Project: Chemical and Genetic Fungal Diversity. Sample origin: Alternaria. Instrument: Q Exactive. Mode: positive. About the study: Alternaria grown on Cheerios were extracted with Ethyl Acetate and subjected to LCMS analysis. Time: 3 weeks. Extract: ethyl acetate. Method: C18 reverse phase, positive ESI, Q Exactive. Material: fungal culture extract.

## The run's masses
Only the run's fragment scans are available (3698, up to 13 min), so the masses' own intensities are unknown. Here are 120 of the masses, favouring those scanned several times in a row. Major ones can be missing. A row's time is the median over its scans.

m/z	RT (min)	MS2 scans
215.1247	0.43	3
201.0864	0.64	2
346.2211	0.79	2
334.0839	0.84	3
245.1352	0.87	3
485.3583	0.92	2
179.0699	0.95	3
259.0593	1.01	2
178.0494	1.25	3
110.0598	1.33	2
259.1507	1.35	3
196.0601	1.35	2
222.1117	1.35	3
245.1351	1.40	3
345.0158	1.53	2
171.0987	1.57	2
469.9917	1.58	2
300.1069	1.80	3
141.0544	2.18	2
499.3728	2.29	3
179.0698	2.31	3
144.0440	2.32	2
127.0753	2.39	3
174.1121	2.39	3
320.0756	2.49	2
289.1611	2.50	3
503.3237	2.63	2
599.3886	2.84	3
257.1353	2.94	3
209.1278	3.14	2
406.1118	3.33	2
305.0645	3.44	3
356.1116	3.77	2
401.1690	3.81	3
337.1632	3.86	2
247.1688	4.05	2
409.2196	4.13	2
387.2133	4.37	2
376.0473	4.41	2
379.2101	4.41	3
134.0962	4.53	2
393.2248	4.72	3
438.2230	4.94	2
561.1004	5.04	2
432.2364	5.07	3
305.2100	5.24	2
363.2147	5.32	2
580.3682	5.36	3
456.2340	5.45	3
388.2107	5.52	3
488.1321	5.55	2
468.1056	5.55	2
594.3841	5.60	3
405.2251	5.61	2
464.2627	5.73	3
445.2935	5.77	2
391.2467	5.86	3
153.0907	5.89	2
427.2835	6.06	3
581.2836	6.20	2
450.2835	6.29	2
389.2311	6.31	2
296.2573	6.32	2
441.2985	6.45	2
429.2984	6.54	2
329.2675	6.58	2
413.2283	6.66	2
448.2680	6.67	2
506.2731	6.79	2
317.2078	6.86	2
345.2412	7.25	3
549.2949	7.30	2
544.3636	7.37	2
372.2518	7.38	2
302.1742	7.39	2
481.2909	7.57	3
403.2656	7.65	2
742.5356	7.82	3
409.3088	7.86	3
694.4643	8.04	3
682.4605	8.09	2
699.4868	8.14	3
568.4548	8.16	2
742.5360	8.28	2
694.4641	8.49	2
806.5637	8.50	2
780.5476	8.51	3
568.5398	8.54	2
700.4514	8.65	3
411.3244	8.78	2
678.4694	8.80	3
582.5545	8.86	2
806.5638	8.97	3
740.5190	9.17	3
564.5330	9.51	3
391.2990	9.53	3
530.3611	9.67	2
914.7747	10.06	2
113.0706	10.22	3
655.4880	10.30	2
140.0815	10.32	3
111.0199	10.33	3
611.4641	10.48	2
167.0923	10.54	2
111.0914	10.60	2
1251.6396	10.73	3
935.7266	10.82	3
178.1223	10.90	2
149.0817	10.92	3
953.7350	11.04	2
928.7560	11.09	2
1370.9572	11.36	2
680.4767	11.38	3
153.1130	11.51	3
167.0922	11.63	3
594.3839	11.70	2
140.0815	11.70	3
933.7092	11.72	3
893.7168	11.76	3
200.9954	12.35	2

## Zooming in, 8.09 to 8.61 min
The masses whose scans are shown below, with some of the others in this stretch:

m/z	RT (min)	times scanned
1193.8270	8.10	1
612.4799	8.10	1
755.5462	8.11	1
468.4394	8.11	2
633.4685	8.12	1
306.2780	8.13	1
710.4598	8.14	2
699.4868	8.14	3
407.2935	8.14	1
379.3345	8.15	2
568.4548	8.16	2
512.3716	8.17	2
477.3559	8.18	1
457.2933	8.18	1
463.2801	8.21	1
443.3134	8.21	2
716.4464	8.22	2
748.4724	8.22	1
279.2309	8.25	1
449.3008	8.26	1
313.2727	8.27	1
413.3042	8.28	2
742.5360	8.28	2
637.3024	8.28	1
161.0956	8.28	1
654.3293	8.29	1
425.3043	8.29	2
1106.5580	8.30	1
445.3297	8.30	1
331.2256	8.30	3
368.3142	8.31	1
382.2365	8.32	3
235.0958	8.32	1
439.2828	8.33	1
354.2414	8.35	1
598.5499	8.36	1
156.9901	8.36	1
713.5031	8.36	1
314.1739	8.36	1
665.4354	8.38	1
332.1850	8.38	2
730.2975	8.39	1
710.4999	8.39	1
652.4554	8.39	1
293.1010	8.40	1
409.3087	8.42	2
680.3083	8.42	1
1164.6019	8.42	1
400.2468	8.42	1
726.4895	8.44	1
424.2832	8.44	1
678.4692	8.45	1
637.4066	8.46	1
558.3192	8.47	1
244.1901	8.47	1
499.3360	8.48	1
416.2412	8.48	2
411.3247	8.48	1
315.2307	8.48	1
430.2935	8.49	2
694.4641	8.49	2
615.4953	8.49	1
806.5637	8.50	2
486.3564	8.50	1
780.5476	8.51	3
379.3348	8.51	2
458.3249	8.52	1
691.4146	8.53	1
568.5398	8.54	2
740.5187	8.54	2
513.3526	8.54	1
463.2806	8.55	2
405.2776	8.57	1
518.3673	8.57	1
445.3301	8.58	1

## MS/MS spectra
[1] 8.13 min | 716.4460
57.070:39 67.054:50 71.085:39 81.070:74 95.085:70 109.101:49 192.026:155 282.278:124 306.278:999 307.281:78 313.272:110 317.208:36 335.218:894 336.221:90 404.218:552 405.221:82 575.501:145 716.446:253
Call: By mass alone: 95.085 C7H11+, 81.070 C6H9+, 67.054 C5H7+.

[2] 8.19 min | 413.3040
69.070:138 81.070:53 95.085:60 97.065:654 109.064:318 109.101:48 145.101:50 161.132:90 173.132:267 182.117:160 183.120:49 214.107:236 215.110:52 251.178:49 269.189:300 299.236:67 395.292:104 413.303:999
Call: Ion formula probably C27H41O3+.
Peak formulas, by exact mass:
69.070 C5H9+
81.070 C6H9+
95.085 C7H11+
97.065 C6H9O+
109.064 C7H9O+
109.101 C8H13+
145.101 C11H13+
161.132 C12H17+
173.132 C13H17+
251.178 C19H23+
269.189 C19H25O+
299.236 C21H31O+
395.292 C27H39O2+ (H2O lost)
413.303 precursor

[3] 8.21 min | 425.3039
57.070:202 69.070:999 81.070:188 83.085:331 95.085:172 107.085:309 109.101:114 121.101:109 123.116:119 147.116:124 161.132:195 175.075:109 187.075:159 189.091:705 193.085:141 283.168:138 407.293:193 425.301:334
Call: The ion is C28H41O3+.
Peak formulas, by exact mass:
57.070 C4H9+
69.070 C5H9+
81.070 C6H9+
83.085 C6H11+
95.085 C7H11+
107.085 C8H11+
109.101 C8H13+
123.116 C9H15+
147.116 C11H15+
161.132 C12H17+
175.075 C11H11O2+
187.075 C12H11O2+
189.091 C12H13O2+
193.085 C11H13O3+
283.168 C19H23O2+
407.293 C28H39O2+ (H2O lost)
425.301 precursor

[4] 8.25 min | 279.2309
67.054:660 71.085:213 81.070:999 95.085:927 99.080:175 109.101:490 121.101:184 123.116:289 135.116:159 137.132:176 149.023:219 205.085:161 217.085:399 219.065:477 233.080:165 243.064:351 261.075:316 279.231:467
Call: The ion is C18H31O2+.
Peak formulas, by exact mass:
67.054 C5H7+
71.085 C5H11+
81.070 C6H9+
95.085 C7H11+
99.080 C6H11O+
109.101 C8H13+
123.116 C9H15+
135.116 C10H15+
137.132 C10H17+
279.231 precursor

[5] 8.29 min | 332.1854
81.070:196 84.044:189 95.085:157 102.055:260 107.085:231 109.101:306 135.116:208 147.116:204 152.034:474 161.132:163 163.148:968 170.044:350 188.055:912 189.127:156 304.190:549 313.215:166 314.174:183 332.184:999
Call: The ion is C19H26NO4+.
Peak formulas, by exact mass:
81.070 C6H9+
84.044 C4H6NO+
95.085 C7H11+
102.055 C4H8NO2+
107.085 C8H11+
109.101 C8H13+
135.116 C10H15+
147.116 C11H15+
152.034 C7H6NO3+
161.132 C12H17+
163.148 C12H19+
170.044 C7H8NO4+
189.127 C13H17O+
304.190 C18H26NO3+ (CO lost)
314.174 C19H24NO3+ (H2O lost)
332.184 precursor

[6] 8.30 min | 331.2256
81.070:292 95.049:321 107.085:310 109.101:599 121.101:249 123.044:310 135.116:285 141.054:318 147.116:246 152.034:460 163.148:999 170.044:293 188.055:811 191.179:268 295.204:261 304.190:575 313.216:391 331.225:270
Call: The ion is C21H31O3+.
Peak formulas, by exact mass:
81.070 C6H9+
95.049 C6H7O+
107.085 C8H11+
109.101 C8H13+
123.044 C7H7O2+
135.116 C10H15+
141.054 C7H9O3+
147.116 C11H15+
163.148 C12H19+
191.179 C14H23+
295.204 C21H27O+ (2 H2O lost)
313.216 C21H29O2+ (H2O lost)
331.225 precursor

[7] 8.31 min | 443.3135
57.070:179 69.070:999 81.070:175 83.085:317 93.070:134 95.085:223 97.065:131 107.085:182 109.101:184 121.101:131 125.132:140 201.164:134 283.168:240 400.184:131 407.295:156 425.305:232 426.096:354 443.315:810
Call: The ion is C28H43O4+.
Peak formulas, by exact mass:
57.070 C4H9+
69.070 C5H9+
81.070 C6H9+
83.085 C6H11+
93.070 C7H9+
95.085 C7H11+
97.065 C6H9O+
107.085 C8H11+
109.101 C8H13+
125.132 C9H17+
201.164 C15H21+
283.168 C19H23O2+
407.295 C28H39O2+ (2 H2O lost)
425.305 C28H41O3+ (H2O lost)
443.315 precursor

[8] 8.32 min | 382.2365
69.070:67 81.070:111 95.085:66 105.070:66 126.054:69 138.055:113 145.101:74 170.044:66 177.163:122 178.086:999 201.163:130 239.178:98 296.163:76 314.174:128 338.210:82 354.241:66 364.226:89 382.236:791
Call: The ion is C24H32NO3+.
Peak formulas, by exact mass:
69.070 C5H9+
81.070 C6H9+
95.085 C7H11+
105.070 C8H9+
126.054 C6H8NO2+
138.055 C7H8NO2+
145.101 C11H13+
177.163 C13H21+
178.086 C10H12NO2+
201.163 C15H21+
239.178 C18H23+
296.163 C19H22NO2+ (C5H10O lost)
314.174 C19H24NO3+ (C5H8 lost)
338.210 C22H28NO2+ (C2H4O lost)
354.241 C23H32NO2+ (CO lost)
364.226 C24H30NO2+ (H2O lost)
382.236 precursor
Structure candidates for C24H33NO4 [M+H-H2O]+, most likely first:
11% CC=CC=CC1C=CC2CC(C)CCC2C1(C)C(=O)c1c(O)[nH]c(C(C)O)c1O
89% other

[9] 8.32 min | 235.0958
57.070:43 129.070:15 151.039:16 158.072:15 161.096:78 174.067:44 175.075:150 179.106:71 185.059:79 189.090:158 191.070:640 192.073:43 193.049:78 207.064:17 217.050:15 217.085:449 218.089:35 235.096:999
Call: Likely formula C13H14O4 ([M+H]+, ion C13H15O4+).
Peak formulas, by exact mass:
57.070 C4H9+
161.096 C11H13O+ (C2H2O3 lost)
175.075 C11H11O2+ (C2H4O2 lost)
179.106 C11H15O2+ (C2O2 lost)
185.059 C12H9O2+
189.090 C12H13O2+ (CH2O2 lost)
191.070 C11H11O3+ (C2H4O lost)
193.049 C10H9O4+ (C3H6 lost)
217.085 C13H13O3+ (H2O lost)
235.096 precursor

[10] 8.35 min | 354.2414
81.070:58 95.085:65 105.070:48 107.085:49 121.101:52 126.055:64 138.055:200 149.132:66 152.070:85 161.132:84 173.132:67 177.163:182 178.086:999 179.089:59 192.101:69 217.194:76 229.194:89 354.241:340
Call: The ion is C23H32NO2+.
Peak formulas, by exact mass:
81.070 C6H9+
95.085 C7H11+
105.070 C8H9+
107.085 C8H11+
126.055 C6H8NO2+
138.055 C7H8NO2+
149.132 C11H17+
152.070 C8H10NO2+
161.132 C12H17+
173.132 C13H17+
177.163 C13H21+
178.086 C10H12NO2+
192.101 C11H14NO2+
217.194 C16H25+
229.194 C17H25+
354.241 precursor

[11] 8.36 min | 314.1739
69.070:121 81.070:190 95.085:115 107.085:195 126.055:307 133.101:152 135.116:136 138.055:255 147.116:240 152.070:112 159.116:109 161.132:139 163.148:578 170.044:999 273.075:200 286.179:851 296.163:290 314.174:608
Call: The ion is C19H24NO3+.
Peak formulas, by exact mass:
69.070 C5H9+
81.070 C6H9+
95.085 C7H11+
107.085 C8H11+
126.055 C6H8NO2+
133.101 C10H13+
135.116 C10H15+
138.055 C7H8NO2+
147.116 C11H15+
152.070 C8H10NO2+
159.116 C12H15+
161.132 C12H17+
163.148 C12H19+
286.179 C18H24NO2+ (CO lost)
296.163 C19H22NO2+ (H2O lost)
314.174 precursor

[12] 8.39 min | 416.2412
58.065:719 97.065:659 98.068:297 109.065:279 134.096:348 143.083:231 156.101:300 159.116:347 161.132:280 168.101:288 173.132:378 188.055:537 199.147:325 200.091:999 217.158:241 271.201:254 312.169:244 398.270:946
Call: Likely formula C24H33NO5 ([M+H]+, ion C24H34NO5+).
Peak formulas, by exact mass:
58.065 C3H8N+
97.065 C6H9O+
109.065 C7H9O+
134.096 C9H12N+
156.101 C8H14NO2+
159.116 C12H15+
161.132 C12H17+
168.101 C9H14NO2+
173.132 C13H17+
188.055 C7H10NO5+
199.147 C15H19+
200.091 C9H14NO4+
217.158 C15H21O+

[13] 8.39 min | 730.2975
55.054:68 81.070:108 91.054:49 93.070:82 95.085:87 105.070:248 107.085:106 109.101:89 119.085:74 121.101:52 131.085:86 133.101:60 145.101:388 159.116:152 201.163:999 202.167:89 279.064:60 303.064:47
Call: By mass alone: 159.116 C12H15+, 145.101 C11H13+, 133.101 C10H13+, 131.085 C10H11+, 119.085 C9H11+, 109.101 C8H13+, 107.085 C8H11+, 105.070 C8H9+, 95.085 C7H11+, 93.070 C7H9+, 81.070 C6H9+, 55.054 C4H7+. Tentative formulas, best first: C44H44NO9+, score 0.09.

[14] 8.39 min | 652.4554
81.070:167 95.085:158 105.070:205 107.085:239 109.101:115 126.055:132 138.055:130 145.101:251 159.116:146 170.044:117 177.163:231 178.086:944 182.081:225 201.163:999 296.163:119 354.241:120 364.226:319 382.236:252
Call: Ion formula probably C40H62NO6+.
Peak formulas, by exact mass:
81.070 C6H9+
95.085 C7H11+
105.070 C8H9+
107.085 C8H11+
109.101 C8H13+
126.055 C6H8NO2+
138.055 C7H8NO2+
145.101 C11H13+
159.116 C12H15+
170.044 C7H8NO4+
177.163 C13H21+
178.086 C10H12NO2+
182.081 C9H12NO3+
201.163 C15H21+
296.163 C19H22NO2+
354.241 C23H32NO2+
364.226 C24H30NO2+
382.236 C24H32NO3+

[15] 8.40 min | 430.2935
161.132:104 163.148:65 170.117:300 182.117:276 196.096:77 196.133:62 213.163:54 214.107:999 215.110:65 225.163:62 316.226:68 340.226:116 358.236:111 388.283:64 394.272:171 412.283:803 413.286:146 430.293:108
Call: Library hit: O1C(C)C1(C)C1C=CC2CC(C)CC(C)C2C1C(=O)c1c(O)c(C(C)CC)n(C)c1O; C26H39NO4; [M+H]+.
Peak formulas, by exact mass:
161.132 C12H17+
163.148 C12H19+
170.117 C9H16NO2+ from *c1c(O)c(C(C)CC)n(C)c1O
182.117 C10H16NO2+
196.096 C10H14NO3+ from *C(=O)c1c(O)c(C(C)CC)n(C)c1O
196.133 C11H18NO2+
213.163 C16H21+
214.107 C10H16NO4+
225.163 C17H21+
316.226 C20H30NO2+
340.226 C22H30NO2+ (C4H10O2 lost)
358.236 C22H32NO3+ from *C1C=CC2CC(C)CC(C)C2C1C(=O)c1c(O)c(C(C)CC)n(C)c1O
388.283 C24H38NO3+ (C2H2O lost)
394.272 C26H36NO2+ (2 H2O lost)
412.283 C26H38NO3+ (H2O lost)
430.293 precursor

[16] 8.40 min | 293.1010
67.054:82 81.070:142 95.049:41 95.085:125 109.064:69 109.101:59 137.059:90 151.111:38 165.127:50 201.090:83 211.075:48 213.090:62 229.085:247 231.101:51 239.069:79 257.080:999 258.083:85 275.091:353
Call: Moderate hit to Altenuene, COc1cc(O)c2c(c1)C1=CC(O)C(O)CC1(C)OC2=O; C15H16O6 as [M+H]+. The formula is firmer than the structure. Class: Organoheterocyclic compounds > Benzopyrans.
Peak formulas, by exact mass:
201.090 C13H13O2+ (C2H4O4 lost)
211.075 C14H11O2+
213.090 C14H13O2+ (CH4O4 lost)
229.085 C14H13O3+ (CH2O2 + H2O lost)
231.101 C14H15O3+ (CH2O3 lost)
239.069 C15H11O3+ (3 H2O lost)
257.080 C15H13O4+ (2 H2O lost)
275.091 C15H15O5+ (H2O lost)

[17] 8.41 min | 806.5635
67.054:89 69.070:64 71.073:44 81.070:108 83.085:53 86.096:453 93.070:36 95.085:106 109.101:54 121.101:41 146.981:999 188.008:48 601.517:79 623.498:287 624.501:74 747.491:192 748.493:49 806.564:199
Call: Likely formula C44H82NO8P ([M+Na]+, ion C44H82NNaO8P+). Likely class: Glycerophospholipids.
Peak formulas, by exact mass:
67.054 C5H7+
69.070 C5H9+
81.070 C6H9+
83.085 C6H11+
86.096 C5H12N+
95.085 C7H11+
109.101 C8H13+
146.981 C2H5NaO4P+
188.008 C4H8NNaO4P+
601.517 C39H69O4+
747.491 C41H73NaO8P+ (C3H9N lost)
806.564 precursor

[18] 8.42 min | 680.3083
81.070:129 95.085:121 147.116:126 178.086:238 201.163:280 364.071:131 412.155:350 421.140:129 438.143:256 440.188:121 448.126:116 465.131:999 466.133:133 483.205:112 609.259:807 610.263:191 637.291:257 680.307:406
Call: By mass alone: 147.116 C11H15+, 95.085 C7H11+, 81.070 C6H9+.

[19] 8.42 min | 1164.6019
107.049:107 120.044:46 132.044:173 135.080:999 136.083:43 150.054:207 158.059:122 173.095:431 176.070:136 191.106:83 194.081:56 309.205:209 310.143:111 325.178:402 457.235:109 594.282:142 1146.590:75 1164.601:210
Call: By mass alone: 135.080 C9H11O+, 107.049 C7H7O+.

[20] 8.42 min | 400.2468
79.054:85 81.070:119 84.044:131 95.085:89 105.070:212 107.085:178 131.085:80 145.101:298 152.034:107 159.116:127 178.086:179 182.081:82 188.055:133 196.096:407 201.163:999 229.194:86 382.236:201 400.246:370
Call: Tentative: Altersetin (C24H33NO4, [M+H]+), CC=CC=CC1C=CC2CC(C)CCC2C1(C)C(O)=C1C(=O)C(C(C)O)N=C1O, or a close isomer. Could also be CC=CC=CC1C=CC2CC(C)CCC2C1(C)C(=O)c1c(O)[nH]c(C(C)O)c1O. Class: Organoheterocyclic compounds / Pyrrolines.
Peak formulas, by exact mass:
79.054 C6H7+
81.070 C6H9+
84.044 C4H6NO+
95.085 C7H11+
105.070 C8H9+
107.085 C8H11+
131.085 C10H11+
145.101 C11H13+
152.034 C7H6NO3+
159.116 C12H15+
178.086 C10H12NO2+
182.081 C9H12NO3+
196.096 C10H14NO3+
201.163 C15H21+
382.236 C24H32NO3+ (H2O lost)
400.246 precursor

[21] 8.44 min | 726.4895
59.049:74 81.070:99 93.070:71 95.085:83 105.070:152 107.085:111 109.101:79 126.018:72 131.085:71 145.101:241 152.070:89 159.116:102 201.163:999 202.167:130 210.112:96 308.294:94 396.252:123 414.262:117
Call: By mass alone: 159.116 C12H15+, 152.070 C8H10NO2+, 145.101 C11H13+, 131.085 C10H11+, 126.018 C5H4NO3+, 109.101 C8H13+, 107.085 C8H11+, 105.070 C8H9+, 95.085 C7H11+, 93.070 C7H9+, 81.070 C6H9+, 59.049 C3H7O+. Tentative formulas, best first: C41H69NNaO8+, score 0.14.

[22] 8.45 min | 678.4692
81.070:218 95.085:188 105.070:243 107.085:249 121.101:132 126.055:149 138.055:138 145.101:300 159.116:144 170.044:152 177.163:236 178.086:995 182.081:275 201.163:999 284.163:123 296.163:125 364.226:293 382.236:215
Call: By mass alone: 170.044 C7H8NO4+, 159.116 C12H15+, 145.101 C11H13+, 138.055 C7H8NO2+, 126.055 C6H8NO2+, 107.085 C8H11+, 105.070 C8H9+, 95.085 C7H11+, 81.070 C6H9+. Tentative formulas, best first: C42H64NO6+, score 0.11.

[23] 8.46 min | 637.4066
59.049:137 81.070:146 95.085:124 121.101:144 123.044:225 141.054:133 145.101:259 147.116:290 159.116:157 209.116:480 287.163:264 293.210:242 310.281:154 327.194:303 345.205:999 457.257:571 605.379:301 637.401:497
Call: Losses from the precursor: CH4O to 605.379. Tentative formulas, best first: C39H57O7+, score 0.80; C37H58NaO7+, score 0.08. The first would be C39H56O7 as [M+H]+. Under C39H57O7+: fragment formulas: 457.257 C27H37O6+, 345.205 C21H29O4+, 327.194 C21H27O3+, 293.210 C18H29O3+, 287.163 C18H23O3+, 209.116 C12H17O3+, 159.116 C12H15+, 147.116 C11H15+, 145.101 C11H13+, 141.054 C7H9O3+, 123.044 C7H7O2+, 95.085 C7H11+, 81.070 C6H9+, 59.049 C3H7O+.

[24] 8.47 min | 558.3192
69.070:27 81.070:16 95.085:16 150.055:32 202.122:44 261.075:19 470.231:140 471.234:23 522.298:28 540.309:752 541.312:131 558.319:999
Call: The ion is best explained as C35H44NO5+.
Peak formulas, by exact mass:
150.055 C8H8NO2+
202.122 C13H16NO+
470.231 C30H32NO4+ (C5H12O lost)
540.309 C35H42NO4+ (H2O lost)
558.319 precursor

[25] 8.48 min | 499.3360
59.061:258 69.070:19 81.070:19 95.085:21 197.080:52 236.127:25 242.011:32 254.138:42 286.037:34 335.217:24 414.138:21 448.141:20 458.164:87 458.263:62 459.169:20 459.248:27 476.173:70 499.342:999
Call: By mass alone: 95.085 C7H11+, 81.070 C6H9+, 69.070 C5H9+, 59.061 C2H7N2+.

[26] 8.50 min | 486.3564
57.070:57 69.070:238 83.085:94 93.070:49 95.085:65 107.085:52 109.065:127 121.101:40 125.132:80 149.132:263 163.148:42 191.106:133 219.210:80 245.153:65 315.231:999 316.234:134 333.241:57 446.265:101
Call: Ion formula probably C30H48NO4+. This ion alone may not settle the call.
Peak formulas, by exact mass:
57.070 C4H9+
69.070 C5H9+
83.085 C6H11+
93.070 C7H9+
95.085 C7H11+
107.085 C8H11+
109.065 C7H9O+
125.132 C9H17+
149.132 C11H17+
163.148 C12H19+
191.106 C12H15O2+
219.210 C16H27+
245.153 C16H21O2+
315.231 C21H31O2+
333.241 C21H33O3+

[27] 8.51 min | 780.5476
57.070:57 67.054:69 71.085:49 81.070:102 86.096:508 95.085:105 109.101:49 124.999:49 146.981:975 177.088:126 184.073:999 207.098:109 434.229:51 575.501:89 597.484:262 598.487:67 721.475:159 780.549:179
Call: Tentatively the lipid PC 36:5 (C44H78NO8P, [M+H]+).
Peak formulas, by exact mass:
57.070 C4H9+
67.054 C5H7+
71.085 C5H11+
81.070 C6H9+
86.096 C5H12N+
95.085 C7H11+
109.101 C8H13+
124.999 C2H6O4P+
184.073 C5H15NO4P+
434.229 C20H37NO7P+
575.501 C37H67O4+
597.484 C32H70O7P+
780.549 precursor

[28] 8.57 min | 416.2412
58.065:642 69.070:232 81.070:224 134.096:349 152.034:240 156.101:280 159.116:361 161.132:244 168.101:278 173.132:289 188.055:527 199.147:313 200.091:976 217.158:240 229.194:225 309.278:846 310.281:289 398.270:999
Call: Likely formula C24H33NO5 ([M+H]+, ion C24H34NO5+).
Peak formulas, by exact mass:
58.065 C3H8N+
69.070 C5H9+
81.070 C6H9+
134.096 C9H12N+
152.034 C7H6NO3+
156.101 C8H14NO2+
159.116 C12H15+
161.132 C12H17+
168.101 C9H14NO2+
173.132 C13H17+
188.055 C7H10NO5+
199.147 C15H19+
200.091 C9H14NO4+
217.158 C15H21O+
229.194 C17H25+

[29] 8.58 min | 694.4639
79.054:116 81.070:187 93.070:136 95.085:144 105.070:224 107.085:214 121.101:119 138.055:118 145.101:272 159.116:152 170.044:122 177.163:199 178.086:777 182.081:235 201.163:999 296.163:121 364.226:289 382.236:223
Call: By mass alone: 170.044 C7H8NO4+, 159.116 C12H15+, 145.101 C11H13+, 138.055 C7H8NO2+, 107.085 C8H11+, 105.070 C8H9+, 95.085 C7H11+, 93.070 C7H9+, 81.070 C6H9+, 79.054 C6H7+. Tentative formulas, best first: C42H64NO7+, score 0.14.

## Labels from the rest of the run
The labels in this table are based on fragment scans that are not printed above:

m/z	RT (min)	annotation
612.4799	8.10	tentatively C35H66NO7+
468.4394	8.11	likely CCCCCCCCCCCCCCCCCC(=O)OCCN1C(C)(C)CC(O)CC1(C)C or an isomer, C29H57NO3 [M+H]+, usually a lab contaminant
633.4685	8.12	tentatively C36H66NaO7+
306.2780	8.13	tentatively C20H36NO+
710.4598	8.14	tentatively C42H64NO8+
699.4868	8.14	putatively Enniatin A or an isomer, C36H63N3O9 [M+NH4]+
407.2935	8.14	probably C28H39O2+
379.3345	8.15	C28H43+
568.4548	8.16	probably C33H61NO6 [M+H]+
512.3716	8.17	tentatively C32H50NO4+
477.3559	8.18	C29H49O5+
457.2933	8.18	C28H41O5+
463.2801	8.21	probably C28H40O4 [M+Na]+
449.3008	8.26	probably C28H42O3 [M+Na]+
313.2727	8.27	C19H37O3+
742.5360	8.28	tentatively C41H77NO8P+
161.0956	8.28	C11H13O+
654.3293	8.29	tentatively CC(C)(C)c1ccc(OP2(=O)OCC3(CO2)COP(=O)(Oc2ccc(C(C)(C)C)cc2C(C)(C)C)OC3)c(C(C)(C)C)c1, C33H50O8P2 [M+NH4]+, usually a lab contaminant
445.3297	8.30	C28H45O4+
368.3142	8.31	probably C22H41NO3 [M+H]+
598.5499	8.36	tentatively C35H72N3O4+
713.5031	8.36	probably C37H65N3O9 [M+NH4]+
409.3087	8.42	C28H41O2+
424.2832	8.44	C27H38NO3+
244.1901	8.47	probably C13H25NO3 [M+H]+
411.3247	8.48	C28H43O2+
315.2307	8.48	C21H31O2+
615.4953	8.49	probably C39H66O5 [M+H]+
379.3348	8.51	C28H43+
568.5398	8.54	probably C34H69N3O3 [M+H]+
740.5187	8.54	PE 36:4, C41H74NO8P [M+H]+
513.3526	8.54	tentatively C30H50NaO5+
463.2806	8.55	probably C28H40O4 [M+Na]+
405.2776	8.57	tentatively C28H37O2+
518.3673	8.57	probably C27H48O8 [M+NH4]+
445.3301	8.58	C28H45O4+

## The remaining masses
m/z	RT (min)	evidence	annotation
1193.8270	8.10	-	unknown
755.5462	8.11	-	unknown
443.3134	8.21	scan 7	C28H43O4+
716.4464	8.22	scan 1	unknown
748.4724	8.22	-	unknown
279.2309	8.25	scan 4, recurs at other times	C18H31O2+ (perhaps background, or a peak's tail)
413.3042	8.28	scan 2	tentatively C27H41O3+
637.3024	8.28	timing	probably [M+H]+ of the molecule that gives 654.3293 (C33H50O8P2), usually a lab contaminant
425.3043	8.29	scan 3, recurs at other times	C28H41O3+ (perhaps background, or a peak's tail)
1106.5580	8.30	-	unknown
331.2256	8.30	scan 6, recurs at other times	C21H31O3+ (perhaps background, or a peak's tail)
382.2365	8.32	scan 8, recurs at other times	C24H32NO3+ (perhaps background, or a peak's tail)
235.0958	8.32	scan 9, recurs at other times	probably C13H14O4 [M+H]+ (perhaps background, or a peak's tail)
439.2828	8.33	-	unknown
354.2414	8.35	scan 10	C23H32NO2+
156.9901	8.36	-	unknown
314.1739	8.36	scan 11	C19H24NO3+
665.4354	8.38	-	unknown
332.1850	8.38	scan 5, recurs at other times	C19H26NO4+ (perhaps background, or a peak's tail)
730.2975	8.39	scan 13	unknown
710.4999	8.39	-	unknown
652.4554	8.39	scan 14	tentatively C40H62NO6+
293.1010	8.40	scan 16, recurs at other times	tentatively Altenuene or an isomer, C15H16O6 [M+H]+ (perhaps background, or a peak's tail)
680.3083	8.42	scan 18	unknown
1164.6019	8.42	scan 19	unknown
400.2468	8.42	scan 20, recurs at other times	tentatively Altersetin or an isomer, C24H33NO4 [M+H]+ (perhaps background, or a peak's tail)
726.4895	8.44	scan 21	unknown
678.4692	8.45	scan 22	unknown
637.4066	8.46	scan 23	unknown
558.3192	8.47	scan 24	C35H44NO5+
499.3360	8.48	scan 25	unknown
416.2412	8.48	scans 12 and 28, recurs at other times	probably C24H33NO5 [M+H]+ (perhaps background, or a peak's tail)
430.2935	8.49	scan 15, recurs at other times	putatively CCC(C)c1c(O)c(C(=O)C2C3C(C)CC(C)CC3C=CC2C2(C)OC2C)c(O)n1C, C26H39NO4 [M+H]+ (perhaps background, or a peak's tail)
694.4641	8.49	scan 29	unknown
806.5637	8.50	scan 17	probably C44H82NO8P [M+Na]+
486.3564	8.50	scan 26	tentatively C30H48NO4+
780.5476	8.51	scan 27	tentatively PC 36:5, C44H78NO8P [M+H]+
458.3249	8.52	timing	probably [M+NH4]+ of the molecule that gives 463.2806 (C28H40O4)
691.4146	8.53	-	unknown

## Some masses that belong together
- At 8.29 min, 2 masses probably come from one molecule, tentatively CC(C)(C)c1ccc(OP2(=O)OCC3(CO2)COP(=O)(Oc2ccc(C(C)(C)C)cc2C(C)(C)C)OC3)c(C(C)(C)C)c1 (C33H50O8P2), usually a lab contaminant: 654.3293 [M+NH4]+ and 637.3024 [M+H]+.
- At 8.55 min, 2 masses probably come from one molecule, C28H40O4: 463.2806 [M+Na]+ and 458.3249 [M+NH4]+.